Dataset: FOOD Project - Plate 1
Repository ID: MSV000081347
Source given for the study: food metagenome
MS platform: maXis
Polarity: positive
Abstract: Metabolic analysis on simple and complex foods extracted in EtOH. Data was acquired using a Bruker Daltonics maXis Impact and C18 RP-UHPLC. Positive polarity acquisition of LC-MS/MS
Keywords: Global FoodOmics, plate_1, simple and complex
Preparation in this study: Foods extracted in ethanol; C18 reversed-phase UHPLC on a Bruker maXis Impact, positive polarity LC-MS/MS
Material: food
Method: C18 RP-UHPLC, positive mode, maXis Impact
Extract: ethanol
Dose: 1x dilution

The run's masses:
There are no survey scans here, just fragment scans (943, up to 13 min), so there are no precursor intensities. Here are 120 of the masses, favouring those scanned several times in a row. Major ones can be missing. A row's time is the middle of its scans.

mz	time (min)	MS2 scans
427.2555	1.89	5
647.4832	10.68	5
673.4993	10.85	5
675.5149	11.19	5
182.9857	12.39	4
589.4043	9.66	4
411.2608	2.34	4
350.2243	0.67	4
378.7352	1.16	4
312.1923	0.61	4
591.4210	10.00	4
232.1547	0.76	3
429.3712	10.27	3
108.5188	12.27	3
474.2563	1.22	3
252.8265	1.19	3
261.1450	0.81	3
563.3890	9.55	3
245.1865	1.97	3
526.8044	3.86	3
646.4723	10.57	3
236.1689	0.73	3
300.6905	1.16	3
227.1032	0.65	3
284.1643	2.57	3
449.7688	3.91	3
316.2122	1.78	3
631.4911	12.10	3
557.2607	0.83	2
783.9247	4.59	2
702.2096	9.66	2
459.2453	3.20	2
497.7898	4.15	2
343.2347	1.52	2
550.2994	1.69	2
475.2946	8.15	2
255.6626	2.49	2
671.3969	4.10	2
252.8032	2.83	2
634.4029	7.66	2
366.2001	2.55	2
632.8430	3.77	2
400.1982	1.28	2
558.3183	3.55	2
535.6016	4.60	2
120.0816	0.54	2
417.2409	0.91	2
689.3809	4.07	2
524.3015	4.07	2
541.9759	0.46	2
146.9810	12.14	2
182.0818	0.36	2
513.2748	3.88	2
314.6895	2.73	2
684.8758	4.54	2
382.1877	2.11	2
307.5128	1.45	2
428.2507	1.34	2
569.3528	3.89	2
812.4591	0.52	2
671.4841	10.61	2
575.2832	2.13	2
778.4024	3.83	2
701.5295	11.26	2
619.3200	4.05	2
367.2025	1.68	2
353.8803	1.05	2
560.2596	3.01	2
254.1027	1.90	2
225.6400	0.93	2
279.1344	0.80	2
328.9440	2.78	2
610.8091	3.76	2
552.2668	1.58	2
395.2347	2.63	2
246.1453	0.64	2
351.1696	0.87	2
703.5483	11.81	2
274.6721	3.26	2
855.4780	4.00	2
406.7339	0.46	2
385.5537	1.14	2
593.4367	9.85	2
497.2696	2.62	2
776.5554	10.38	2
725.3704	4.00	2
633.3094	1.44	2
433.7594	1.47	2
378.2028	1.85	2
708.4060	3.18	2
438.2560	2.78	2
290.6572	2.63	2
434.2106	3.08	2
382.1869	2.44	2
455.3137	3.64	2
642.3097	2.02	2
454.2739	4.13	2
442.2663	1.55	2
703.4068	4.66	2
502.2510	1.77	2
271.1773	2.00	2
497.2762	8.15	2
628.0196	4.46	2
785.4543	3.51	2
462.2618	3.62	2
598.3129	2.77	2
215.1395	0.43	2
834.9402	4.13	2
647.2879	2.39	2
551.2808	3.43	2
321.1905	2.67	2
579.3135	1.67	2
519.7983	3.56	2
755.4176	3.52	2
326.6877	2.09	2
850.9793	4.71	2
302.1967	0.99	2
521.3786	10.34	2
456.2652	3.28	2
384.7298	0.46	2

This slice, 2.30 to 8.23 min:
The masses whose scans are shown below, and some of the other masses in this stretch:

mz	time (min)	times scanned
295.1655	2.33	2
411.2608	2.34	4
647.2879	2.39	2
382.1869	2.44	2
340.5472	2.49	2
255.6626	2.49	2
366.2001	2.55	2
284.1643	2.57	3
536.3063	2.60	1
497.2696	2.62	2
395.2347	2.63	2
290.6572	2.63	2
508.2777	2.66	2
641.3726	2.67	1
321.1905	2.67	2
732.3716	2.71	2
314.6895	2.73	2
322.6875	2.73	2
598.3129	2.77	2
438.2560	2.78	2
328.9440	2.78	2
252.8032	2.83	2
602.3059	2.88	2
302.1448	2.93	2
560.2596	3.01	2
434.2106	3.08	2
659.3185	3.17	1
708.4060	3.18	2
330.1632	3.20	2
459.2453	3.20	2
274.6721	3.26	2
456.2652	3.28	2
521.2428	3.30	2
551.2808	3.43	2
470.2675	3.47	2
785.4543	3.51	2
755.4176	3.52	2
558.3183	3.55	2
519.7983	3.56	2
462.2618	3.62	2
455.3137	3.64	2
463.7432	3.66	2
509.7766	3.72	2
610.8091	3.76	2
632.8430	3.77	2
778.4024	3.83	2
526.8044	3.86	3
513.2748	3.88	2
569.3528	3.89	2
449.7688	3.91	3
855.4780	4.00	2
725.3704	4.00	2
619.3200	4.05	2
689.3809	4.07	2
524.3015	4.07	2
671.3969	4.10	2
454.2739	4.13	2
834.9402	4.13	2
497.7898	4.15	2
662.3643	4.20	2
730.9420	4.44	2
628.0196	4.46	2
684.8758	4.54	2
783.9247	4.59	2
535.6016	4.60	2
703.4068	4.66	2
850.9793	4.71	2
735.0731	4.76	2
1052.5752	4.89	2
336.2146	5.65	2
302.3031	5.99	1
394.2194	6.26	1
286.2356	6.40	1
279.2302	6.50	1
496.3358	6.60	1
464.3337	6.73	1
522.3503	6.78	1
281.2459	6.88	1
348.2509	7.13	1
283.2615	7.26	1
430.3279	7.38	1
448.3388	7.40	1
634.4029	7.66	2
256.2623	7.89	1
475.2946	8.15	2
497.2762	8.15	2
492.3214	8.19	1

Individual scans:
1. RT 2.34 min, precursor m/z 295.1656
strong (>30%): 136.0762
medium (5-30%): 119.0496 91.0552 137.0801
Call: Assigned product ions: 136.0762 C8H10NO+, 119.0496 C8H7O+, 91.0552 C7H7+. [M+H]+ of C15H22N2O4: H-Tyr-Leu-OH, CC(C)CC(NC(=O)C(N)Cc1ccc(O)cc1)C(=O)O, or an isomer much like it. Likely class: Carboxylic acids and derivatives.
Chance of each structure for C15H22N2O4 [M+H]+: H-Tyr-Leu-OH, CC(C)CC(NC(=O)C(N)Cc1ccc(O)cc1)C(=O)O (0.41) | H-Tyr-Ile-OH, CCC(C)C(NC(=O)C(N)Cc1ccc(O)cc1)C(=O)O (0.09) | other (0.50)

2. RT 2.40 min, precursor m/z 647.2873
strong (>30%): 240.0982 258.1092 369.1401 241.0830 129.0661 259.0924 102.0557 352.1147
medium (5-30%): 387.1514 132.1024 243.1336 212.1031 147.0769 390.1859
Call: C26H43N6O13+; most likely C26H42N6O13 as [M+H]+. No structure assigned.
Chance of each structure for C26H42N6O13 [M+H]+: CC(C)CC(NC(=O)C(CCC(=O)O)NC(=O)C(CCC(=O)O)NC(=O)C(CCC(N)=O)NC(=O)C(N)CCC(=O)O)C(=O)O (in silico) (0.11) | CCC(C)C(NC(=O)C(CCC(=O)O)NC(=O)C(CCC(=O)O)NC(=O)C(CCC(N)=O)NC(=O)C(N)CCC(=O)O)C(=O)O (in silico) (0.08) | other (0.81)

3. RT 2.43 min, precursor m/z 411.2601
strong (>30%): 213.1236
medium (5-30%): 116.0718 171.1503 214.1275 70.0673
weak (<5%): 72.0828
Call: Fragment formulas: 213.1236 C10H17N2O3+, 116.0718 C5H10NO2+. Likely CC(C)C(N)C(=O)NC(C(=O)N1CCCC1C(=O)N1CCCC1C(=O)O)C(C)C or a close isomer (C20H34N4O5, [M+H]+).

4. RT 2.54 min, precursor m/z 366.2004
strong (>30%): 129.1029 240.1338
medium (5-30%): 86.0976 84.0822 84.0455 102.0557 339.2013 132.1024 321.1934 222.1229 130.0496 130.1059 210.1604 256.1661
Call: C18H28N3O5+; most likely C18H27N3O5 as [M+H]+. No structure assigned. A better scan would help confirm this.

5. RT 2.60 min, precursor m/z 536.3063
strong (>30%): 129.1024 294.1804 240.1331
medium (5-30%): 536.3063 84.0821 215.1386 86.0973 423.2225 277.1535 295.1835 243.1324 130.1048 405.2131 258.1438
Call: Peaks explained: 215.1386 C10H19N2O3+, 86.0973 C5H12N+, 84.0821 C5H10N+. C26H42N5O7+; most likely C26H41N5O7 as [M+H]+. No structure assigned.

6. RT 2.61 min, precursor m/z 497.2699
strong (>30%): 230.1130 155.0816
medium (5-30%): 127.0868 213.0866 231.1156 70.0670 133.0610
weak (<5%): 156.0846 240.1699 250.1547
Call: Assigned product ions: 230.1130 C9H16N3O4+, 155.0816 C7H11N2O2+. [M+H]+ of C22H36N6O7; a weak lead is CCC(C)C(NC(=O)C1CCCN1C(=O)CN)C(=O)N1CCCC1C(=O)NC(CC(N)=O)C(=O)O or something close to it. Likely class: Polypeptides.

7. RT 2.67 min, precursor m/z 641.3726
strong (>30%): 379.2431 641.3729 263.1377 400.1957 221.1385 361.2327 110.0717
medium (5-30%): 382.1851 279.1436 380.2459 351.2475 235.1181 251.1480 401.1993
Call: C32H49N8O6+; most likely C32H48N8O6 as [M+H]+. No structure assigned.
Chance of each structure for C32H48N8O6 [M+H]+: CCC(C)C(NC(=O)C(N)CCCCN)C(=O)NC(Cc1cnc[nH]1)C(=O)N1CCCC1C(=O)NC(Cc1ccccc1)C(=O)O (0.21) | other (0.79)

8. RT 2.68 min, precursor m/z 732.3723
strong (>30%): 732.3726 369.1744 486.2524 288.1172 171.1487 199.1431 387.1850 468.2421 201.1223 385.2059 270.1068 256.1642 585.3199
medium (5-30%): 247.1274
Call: Fragments: 247.1274 C10H19N2O5+, 171.1487 C9H19N2O+. C31H54N7O13+; most likely C31H53N7O13 as [M+H]+. No structure assigned.
Chance of each structure for C31H53N7O13 [M+H]+: CC(C)C(N)C(=O)NC(C(=O)NCC(=O)NC(CCC(=O)O)C(=O)NC(C(=O)NC(C(=O)NC(CCC(=O)O)C(=O)O)C(C)C)C(C)O)C(C)C (in silico) (0.17) | other (0.83)

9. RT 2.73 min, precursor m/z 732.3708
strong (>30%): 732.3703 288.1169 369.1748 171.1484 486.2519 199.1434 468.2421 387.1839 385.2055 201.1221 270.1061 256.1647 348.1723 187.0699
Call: C31H54N7O13+; most likely C31H53N7O13 as [M+H]+. No structure assigned.
Chance of each structure for C31H53N7O13 [M+H]+: CC(C)C(N)C(=O)NC(C(=O)NCC(=O)NC(CCC(=O)O)C(=O)NC(C(=O)NC(C(=O)NC(CCC(=O)O)C(=O)O)C(C)C)C(C)O)C(C)C (in silico) (0.17) | other (0.83)

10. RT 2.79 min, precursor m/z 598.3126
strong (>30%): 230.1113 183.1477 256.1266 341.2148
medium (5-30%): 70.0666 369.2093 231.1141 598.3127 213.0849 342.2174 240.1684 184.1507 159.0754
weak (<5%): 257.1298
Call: Fragments: 256.1266 C6H18N5O6+, 213.0849 C4H13N4O6+, 70.0666 C4H8N+. C26H44N7O9+; most likely C26H43N7O9 as [M+H]+. No structure assigned.
Chance of each structure for C26H43N7O9 [M+H]+: CCC(C)C(NC(=O)C1CCCN1C(=O)CNC(=O)C(N)C(C)O)C(=O)N1CCCC1C(=O)NC(CC(N)=O)C(=O)O (in silico) (0.15) | other (0.85)

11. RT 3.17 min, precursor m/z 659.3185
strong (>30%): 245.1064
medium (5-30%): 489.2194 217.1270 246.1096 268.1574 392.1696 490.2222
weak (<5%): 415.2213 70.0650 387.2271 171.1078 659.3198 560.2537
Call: Best ion formula, uncertain: C28H47N6O12+. A better scan would help confirm this.

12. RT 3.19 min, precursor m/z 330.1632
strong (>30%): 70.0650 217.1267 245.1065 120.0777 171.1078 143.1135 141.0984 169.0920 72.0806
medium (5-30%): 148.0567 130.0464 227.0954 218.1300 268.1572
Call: Peaks explained: 120.0777 C3H10N3O2+, 72.0806 C4H10N+, 70.0650 C4H8N+. Best ion formula, uncertain: C14H24N3O6+.

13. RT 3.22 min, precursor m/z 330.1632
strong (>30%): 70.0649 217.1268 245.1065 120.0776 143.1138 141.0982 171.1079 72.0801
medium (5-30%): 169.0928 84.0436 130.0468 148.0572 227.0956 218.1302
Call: Assigned product ions: 120.0776 C3H10N3O2+, 84.0436 C4H6NO+, 72.0801 C4H10N+, 70.0649 C4H8N+. Best ion formula, uncertain: C14H24N3O6+.

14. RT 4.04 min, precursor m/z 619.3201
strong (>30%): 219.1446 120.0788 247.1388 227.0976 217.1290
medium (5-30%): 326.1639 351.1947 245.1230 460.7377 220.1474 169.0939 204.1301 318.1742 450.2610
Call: Fragment formulas: 247.1388 C9H19N4O4+, 227.0976 C5H15N4O6+, 219.1446 C8H19N4O3+, 217.1290 C8H17N4O3+. Best ion formula, uncertain: C33H43N6O6+.

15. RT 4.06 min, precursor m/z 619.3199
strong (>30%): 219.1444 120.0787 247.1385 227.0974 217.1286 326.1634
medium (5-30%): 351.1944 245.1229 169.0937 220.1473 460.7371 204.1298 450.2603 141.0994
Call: Assigned ions: 247.1385 C9H19N4O4+, 227.0974 C5H15N4O6+, 219.1444 C8H19N4O3+, 217.1286 C8H17N4O3+. Best ion formula, uncertain: C33H43N6O6+.

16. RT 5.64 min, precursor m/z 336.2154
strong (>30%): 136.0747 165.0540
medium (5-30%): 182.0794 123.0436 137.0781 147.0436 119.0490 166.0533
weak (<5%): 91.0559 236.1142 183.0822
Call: Assigned ions: 165.0540 C9H9O3+, 147.0436 C9H7O2+, 136.0747 C8H10NO+, 123.0436 C7H7O2+, 119.0490 C8H7O+, 91.0559 C7H7+. Likely C10:0 N-Acyl Tyrosine, CCCCCCCCCC(=O)NC(Cc1ccc(O)cc1)C(=O)O (C19H29NO4, [M+H]+).
Chance of each structure for C19H29NO4 [M+H]+: C10:0 N-Acyl Tyrosine, CCCCCCCCCC(=O)NC(Cc1ccc(O)cc1)C(=O)O (0.76) | other (0.24)

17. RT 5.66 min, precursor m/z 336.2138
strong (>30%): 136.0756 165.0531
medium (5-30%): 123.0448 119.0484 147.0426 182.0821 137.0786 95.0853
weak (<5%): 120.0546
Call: Assigned ions: 182.0821 C9H12NO3+, 136.0756 C8H10NO+, 123.0448 C7H7O2+, 119.0484 C8H7O+. Likely C10:0 N-Acyl Tyrosine, CCCCCCCCCC(=O)NC(Cc1ccc(O)cc1)C(=O)O (C19H29NO4, [M+H]+).
Chance of each structure for C19H29NO4 [M+H]+: C10:0 N-Acyl Tyrosine, CCCCCCCCCC(=O)NC(Cc1ccc(O)cc1)C(=O)O (0.75) | other (0.25)

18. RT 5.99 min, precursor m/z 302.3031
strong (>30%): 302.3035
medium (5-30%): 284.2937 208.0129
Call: Precursor loses H2O to 284.2937. Best ion formula, uncertain: C18H40NO2+. A better scan would help confirm this.

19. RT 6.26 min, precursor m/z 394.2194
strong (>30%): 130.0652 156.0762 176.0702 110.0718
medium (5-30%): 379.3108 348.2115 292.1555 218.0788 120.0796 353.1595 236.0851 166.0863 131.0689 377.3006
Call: Reads as metal adduct ion.

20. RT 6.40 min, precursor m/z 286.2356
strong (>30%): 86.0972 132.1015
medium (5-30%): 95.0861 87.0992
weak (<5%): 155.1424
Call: Fragment formulas: 132.1015 C6H14NO2+, 86.0972 C5H12N+. [M+H]+ of C16H31NO3; a weak lead is 2-(decanoylamino)hexanoic acid, CCCCCCCCCC(=O)NC(CCCC)C(=O)O or something close to it.

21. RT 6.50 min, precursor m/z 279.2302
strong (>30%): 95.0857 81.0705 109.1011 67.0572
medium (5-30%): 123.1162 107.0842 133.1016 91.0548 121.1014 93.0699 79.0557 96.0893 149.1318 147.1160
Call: Fragment formulas: 133.1016 C10H13+, 123.1162 C9H15+, 109.1011 C8H13+, 107.0842 C8H11+, 95.0857 C7H11+, 81.0705 C6H9+. Tentatively the lipid FA 18:3 (C18H30O2, [M+H]+).

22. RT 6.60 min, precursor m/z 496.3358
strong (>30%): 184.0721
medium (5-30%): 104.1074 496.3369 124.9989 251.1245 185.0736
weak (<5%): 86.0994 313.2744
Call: Peaks explained: 184.0721 C5H15NO4P+, 104.1074 C5H14NO+. Ion formula C24H51NO7P+; adduct and structure open.

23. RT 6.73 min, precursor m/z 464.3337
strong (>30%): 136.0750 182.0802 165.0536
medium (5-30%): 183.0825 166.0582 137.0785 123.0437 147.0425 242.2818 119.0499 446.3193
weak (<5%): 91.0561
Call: Fragment formulas: 182.0802 C9H12NO3+, 165.0536 C9H9O3+, 136.0750 C8H10NO+, 123.0437 C7H7O2+. C27H46NO5+; most likely C27H45NO5 as [M+H]+. No structure assigned.

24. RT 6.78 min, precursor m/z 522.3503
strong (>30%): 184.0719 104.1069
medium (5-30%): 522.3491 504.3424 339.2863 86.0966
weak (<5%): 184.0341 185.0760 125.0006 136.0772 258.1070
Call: Fragment formulas: 504.3424 C26H51NO6P+, 184.0719 C5H15NO4P+, 104.1069 C5H14NO+, 86.0966 C5H12N+. Ion formula C26H53NO7P+; adduct and structure open. Likely class: Glycerophospholipids.

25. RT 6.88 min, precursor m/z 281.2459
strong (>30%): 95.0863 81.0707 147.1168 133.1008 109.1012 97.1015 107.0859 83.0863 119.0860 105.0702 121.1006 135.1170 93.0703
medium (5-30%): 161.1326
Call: Peaks explained: 147.1168 C11H15+, 133.1008 C10H13+, 95.0863 C7H11+, 81.0707 C6H9+. Tentatively the lipid FA 18:1;O (C18H34O3, [M+H-H2O]+).

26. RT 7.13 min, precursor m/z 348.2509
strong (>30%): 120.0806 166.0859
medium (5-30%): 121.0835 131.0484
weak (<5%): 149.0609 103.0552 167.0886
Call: Peaks explained: 166.0859 C9H12NO2+, 120.0806 C8H10N+. Ion formula C21H34NO3+; adduct and structure open. Likely class: Carboxylic acids and derivatives.

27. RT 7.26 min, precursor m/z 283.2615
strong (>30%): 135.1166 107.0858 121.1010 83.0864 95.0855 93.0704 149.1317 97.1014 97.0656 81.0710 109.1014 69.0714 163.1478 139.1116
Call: Peaks explained: 135.1166 C10H15+, 121.1010 C9H13+, 107.0858 C8H11+. C18H35O2+; most likely C18H34O2 as [M+H]+. No structure assigned.

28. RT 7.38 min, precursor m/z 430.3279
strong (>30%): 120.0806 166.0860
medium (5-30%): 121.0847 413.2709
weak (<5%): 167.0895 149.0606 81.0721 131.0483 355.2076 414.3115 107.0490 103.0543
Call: Assigned product ions: 166.0860 C9H12NO2+, 149.0606 C9H9O2+, 120.0806 C8H10N+. Tentatively the lipid FA 18:1 amide of phenylalanine (C27H43NO3, [M+H]+).

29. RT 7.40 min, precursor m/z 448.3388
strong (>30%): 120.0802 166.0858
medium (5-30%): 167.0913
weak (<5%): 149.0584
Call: Fragment formulas: 166.0858 C9H12NO2+, 149.0584 C9H9O2+, 120.0802 C8H10N+. Ion formula C27H46NO4+; adduct and structure open. Likely class: Carboxylic acids and derivatives.

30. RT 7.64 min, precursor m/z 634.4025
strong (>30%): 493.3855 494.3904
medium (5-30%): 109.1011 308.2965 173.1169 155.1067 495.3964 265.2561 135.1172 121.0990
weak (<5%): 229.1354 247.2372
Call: Precursor loses C2H8NO4P to 493.3855. Fragments: 308.2965 C20H38NO+, 173.1169 C9H17O3+, 109.1011 C8H13+. Best ion formula, uncertain: C32H61NO9P+.

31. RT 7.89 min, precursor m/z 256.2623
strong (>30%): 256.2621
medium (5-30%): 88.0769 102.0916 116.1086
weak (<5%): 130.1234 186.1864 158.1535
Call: Fragments: 116.1086 C6H14NO+, 102.0916 C5H12NO+, 88.0769 C4H10NO+. C16H34NO+; most likely C16H33NO as [M+H]+. No structure assigned. Likely class: Fatty Acyls.
Chance of each structure for C16H33NO [M+H]+: Palmitamide, CCCCCCCCCCCCCCCC(N)=O (0.10) | N-ethyltetradecanamide, CCCCCCCCCCCCCC(=O)NCC (0.05) | N-methylpentadecanamide, CCCCCCCCCCCCCCC(=O)NC (0.05) | other (0.80)

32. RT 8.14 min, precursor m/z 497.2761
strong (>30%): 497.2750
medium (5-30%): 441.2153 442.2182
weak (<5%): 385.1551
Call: Precursor loses C4H8 to 441.2153. Tentatively bis(2,4-ditert-butylphenyl) hydrogen phosphate, CC(C)(C)c1ccc(OP(=O)(O)Oc2ccc(C(C)(C)C)cc2C(C)(C)C)c(C(C)(C)C)c1 (C28H43O4P, [M+Na]+). This ion alone may not settle the call.

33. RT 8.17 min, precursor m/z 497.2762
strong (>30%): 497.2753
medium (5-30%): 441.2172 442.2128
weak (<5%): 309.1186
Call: Precursor loses C4H8 to 441.2172. Tentatively bis(2,4-ditert-butylphenyl) hydrogen phosphate, CC(C)(C)c1ccc(OP(=O)(O)Oc2ccc(C(C)(C)C)cc2C(C)(C)C)c(C(C)(C)C)c1 (C28H43O4P, [M+Na]+). This ion alone may not settle the call.

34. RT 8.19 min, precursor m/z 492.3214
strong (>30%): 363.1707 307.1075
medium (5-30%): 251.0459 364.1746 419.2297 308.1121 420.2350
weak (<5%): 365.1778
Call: Comes out with scan 32, and together they fit one molecule, C28H43O4P, as [M+Na]+ there and [M+NH4]+ here. Fragments: 363.1707 C20H28O4P+, 307.1075 C16H20O4P+, 251.0459 C12H12O4P+. Tentatively bis(2,4-ditert-butylphenyl) hydrogen phosphate, CC(C)(C)c1ccc(OP(=O)(O)Oc2ccc(C(C)(C)C)cc2C(C)(C)C)c(C(C)(C)C)c1 (C28H43O4P, [M+NH4]+).
Chance of each structure for C28H43O4P [M+NH4]+: bis(2,4-ditert-butylphenyl) hydrogen phosphate, CC(C)(C)c1ccc(OP(=O)(O)Oc2ccc(C(C)(C)C)cc2C(C)(C)C)c(C(C)(C)C)c1 (0.64) | bis(2,6-ditert-butylphenyl) hydrogen phosphate, CC(C)(C)c1cccc(C(C)(C)C)c1OP(=O)(O)Oc1c(C(C)(C)C)cccc1C(C)(C)C (0.04) | bis(3,5-ditert-butylphenyl) hydrogen phosphate, CC(C)(C)c1cc(OP(=O)(O)Oc2cc(C(C)(C)C)cc(C(C)(C)C)c2)cc(C(C)(C)C)c1 (0.03) | other (0.29)

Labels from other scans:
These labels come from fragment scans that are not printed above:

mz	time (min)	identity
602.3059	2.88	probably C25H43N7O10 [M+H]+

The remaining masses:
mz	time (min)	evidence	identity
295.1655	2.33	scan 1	H-Tyr-Leu-OH or an isomer, C15H22N2O4 [M+H]+
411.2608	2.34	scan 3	likely CC(C)C(N)C(=O)NC(C(=O)N1CCCC1C(=O)N1CCCC1C(=O)O)C(C)C or an isomer, C20H34N4O5 [M+H]+
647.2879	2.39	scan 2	probably C26H42N6O13 [M+H]+
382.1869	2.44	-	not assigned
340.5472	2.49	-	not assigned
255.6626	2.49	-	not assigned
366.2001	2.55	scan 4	probably C18H27N3O5 [M+H]+
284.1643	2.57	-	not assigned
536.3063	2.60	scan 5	probably C26H41N5O7 [M+H]+
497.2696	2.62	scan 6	tentatively CCC(C)C(NC(=O)C1CCCN1C(=O)CN)C(=O)N1CCCC1C(=O)NC(CC(N)=O)C(=O)O or an isomer, C22H36N6O7 [M+H]+
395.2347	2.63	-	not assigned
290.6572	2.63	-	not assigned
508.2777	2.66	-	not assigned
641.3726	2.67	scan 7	probably C32H48N8O6 [M+H]+
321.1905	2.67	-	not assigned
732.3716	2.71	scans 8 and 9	probably C31H53N7O13 [M+H]+
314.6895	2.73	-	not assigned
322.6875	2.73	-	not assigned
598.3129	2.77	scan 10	probably C26H43N7O9 [M+H]+
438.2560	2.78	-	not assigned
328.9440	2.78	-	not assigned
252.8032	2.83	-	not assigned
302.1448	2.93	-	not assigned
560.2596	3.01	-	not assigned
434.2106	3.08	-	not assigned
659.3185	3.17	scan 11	tentatively C28H47N6O12+
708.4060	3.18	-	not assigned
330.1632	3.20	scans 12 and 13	tentatively C14H24N3O6+
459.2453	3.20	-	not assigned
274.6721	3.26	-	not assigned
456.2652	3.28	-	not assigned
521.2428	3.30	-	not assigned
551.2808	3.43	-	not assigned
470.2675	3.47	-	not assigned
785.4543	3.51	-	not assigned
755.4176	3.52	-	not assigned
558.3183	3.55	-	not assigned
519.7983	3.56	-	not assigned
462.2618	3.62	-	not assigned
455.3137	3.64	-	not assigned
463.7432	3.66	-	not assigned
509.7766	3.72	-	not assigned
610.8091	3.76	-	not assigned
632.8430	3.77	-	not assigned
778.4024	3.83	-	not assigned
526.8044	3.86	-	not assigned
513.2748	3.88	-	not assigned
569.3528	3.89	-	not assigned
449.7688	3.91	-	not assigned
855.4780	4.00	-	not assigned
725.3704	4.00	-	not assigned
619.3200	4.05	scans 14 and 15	tentatively C33H43N6O6+
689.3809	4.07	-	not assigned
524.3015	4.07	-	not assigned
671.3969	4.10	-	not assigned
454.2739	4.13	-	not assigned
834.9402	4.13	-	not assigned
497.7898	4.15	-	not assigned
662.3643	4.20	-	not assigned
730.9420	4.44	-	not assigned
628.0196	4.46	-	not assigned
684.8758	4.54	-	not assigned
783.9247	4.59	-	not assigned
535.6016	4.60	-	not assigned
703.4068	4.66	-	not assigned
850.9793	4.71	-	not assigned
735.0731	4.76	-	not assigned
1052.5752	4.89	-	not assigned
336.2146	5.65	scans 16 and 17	likely C10:0 N-Acyl Tyrosine, C19H29NO4 [M+H]+
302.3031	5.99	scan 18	tentatively C18H40NO2+
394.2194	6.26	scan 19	probably a metal adduct ion
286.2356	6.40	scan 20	tentatively 2-(decanoylamino)hexanoic acid or an isomer, C16H31NO3 [M+H]+
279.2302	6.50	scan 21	tentatively FA 18:3, C18H30O2 [M+H]+
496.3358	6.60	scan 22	C24H51NO7P+
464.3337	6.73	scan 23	probably C27H45NO5 [M+H]+
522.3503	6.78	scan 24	C26H53NO7P+
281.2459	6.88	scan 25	tentatively FA 18:1;O, C18H34O3 [M+H-H2O]+
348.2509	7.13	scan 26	C21H34NO3+
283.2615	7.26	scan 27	probably C18H34O2 [M+H]+
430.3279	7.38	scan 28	tentatively FA 18:1 amide of phenylalanine, C27H43NO3 [M+H]+
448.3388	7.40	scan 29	C27H46NO4+
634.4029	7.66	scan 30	tentatively C32H61NO9P+
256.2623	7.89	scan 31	probably C16H33NO [M+H]+
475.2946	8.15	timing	probably [M+H]+ of the molecule that gives 492.3214 (C28H43O4P), usually a lab contaminant
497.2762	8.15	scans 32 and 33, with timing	probably [M+Na]+ of the molecule that gives 492.3214 (C28H43O4P), usually a lab contaminant
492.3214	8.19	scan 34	tentatively bis(2,4-ditert-butylphenyl) hydrogen phosphate, C28H43O4P [M+NH4]+, usually a lab contaminant

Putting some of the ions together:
- At 8.19 min, 3 masses probably come from one molecule, tentatively bis(2,4-ditert-butylphenyl) hydrogen phosphate (C28H43O4P), usually a lab contaminant: 492.3214 [M+NH4]+, 475.2946 [M+H]+ and 497.2762 [M+Na]+.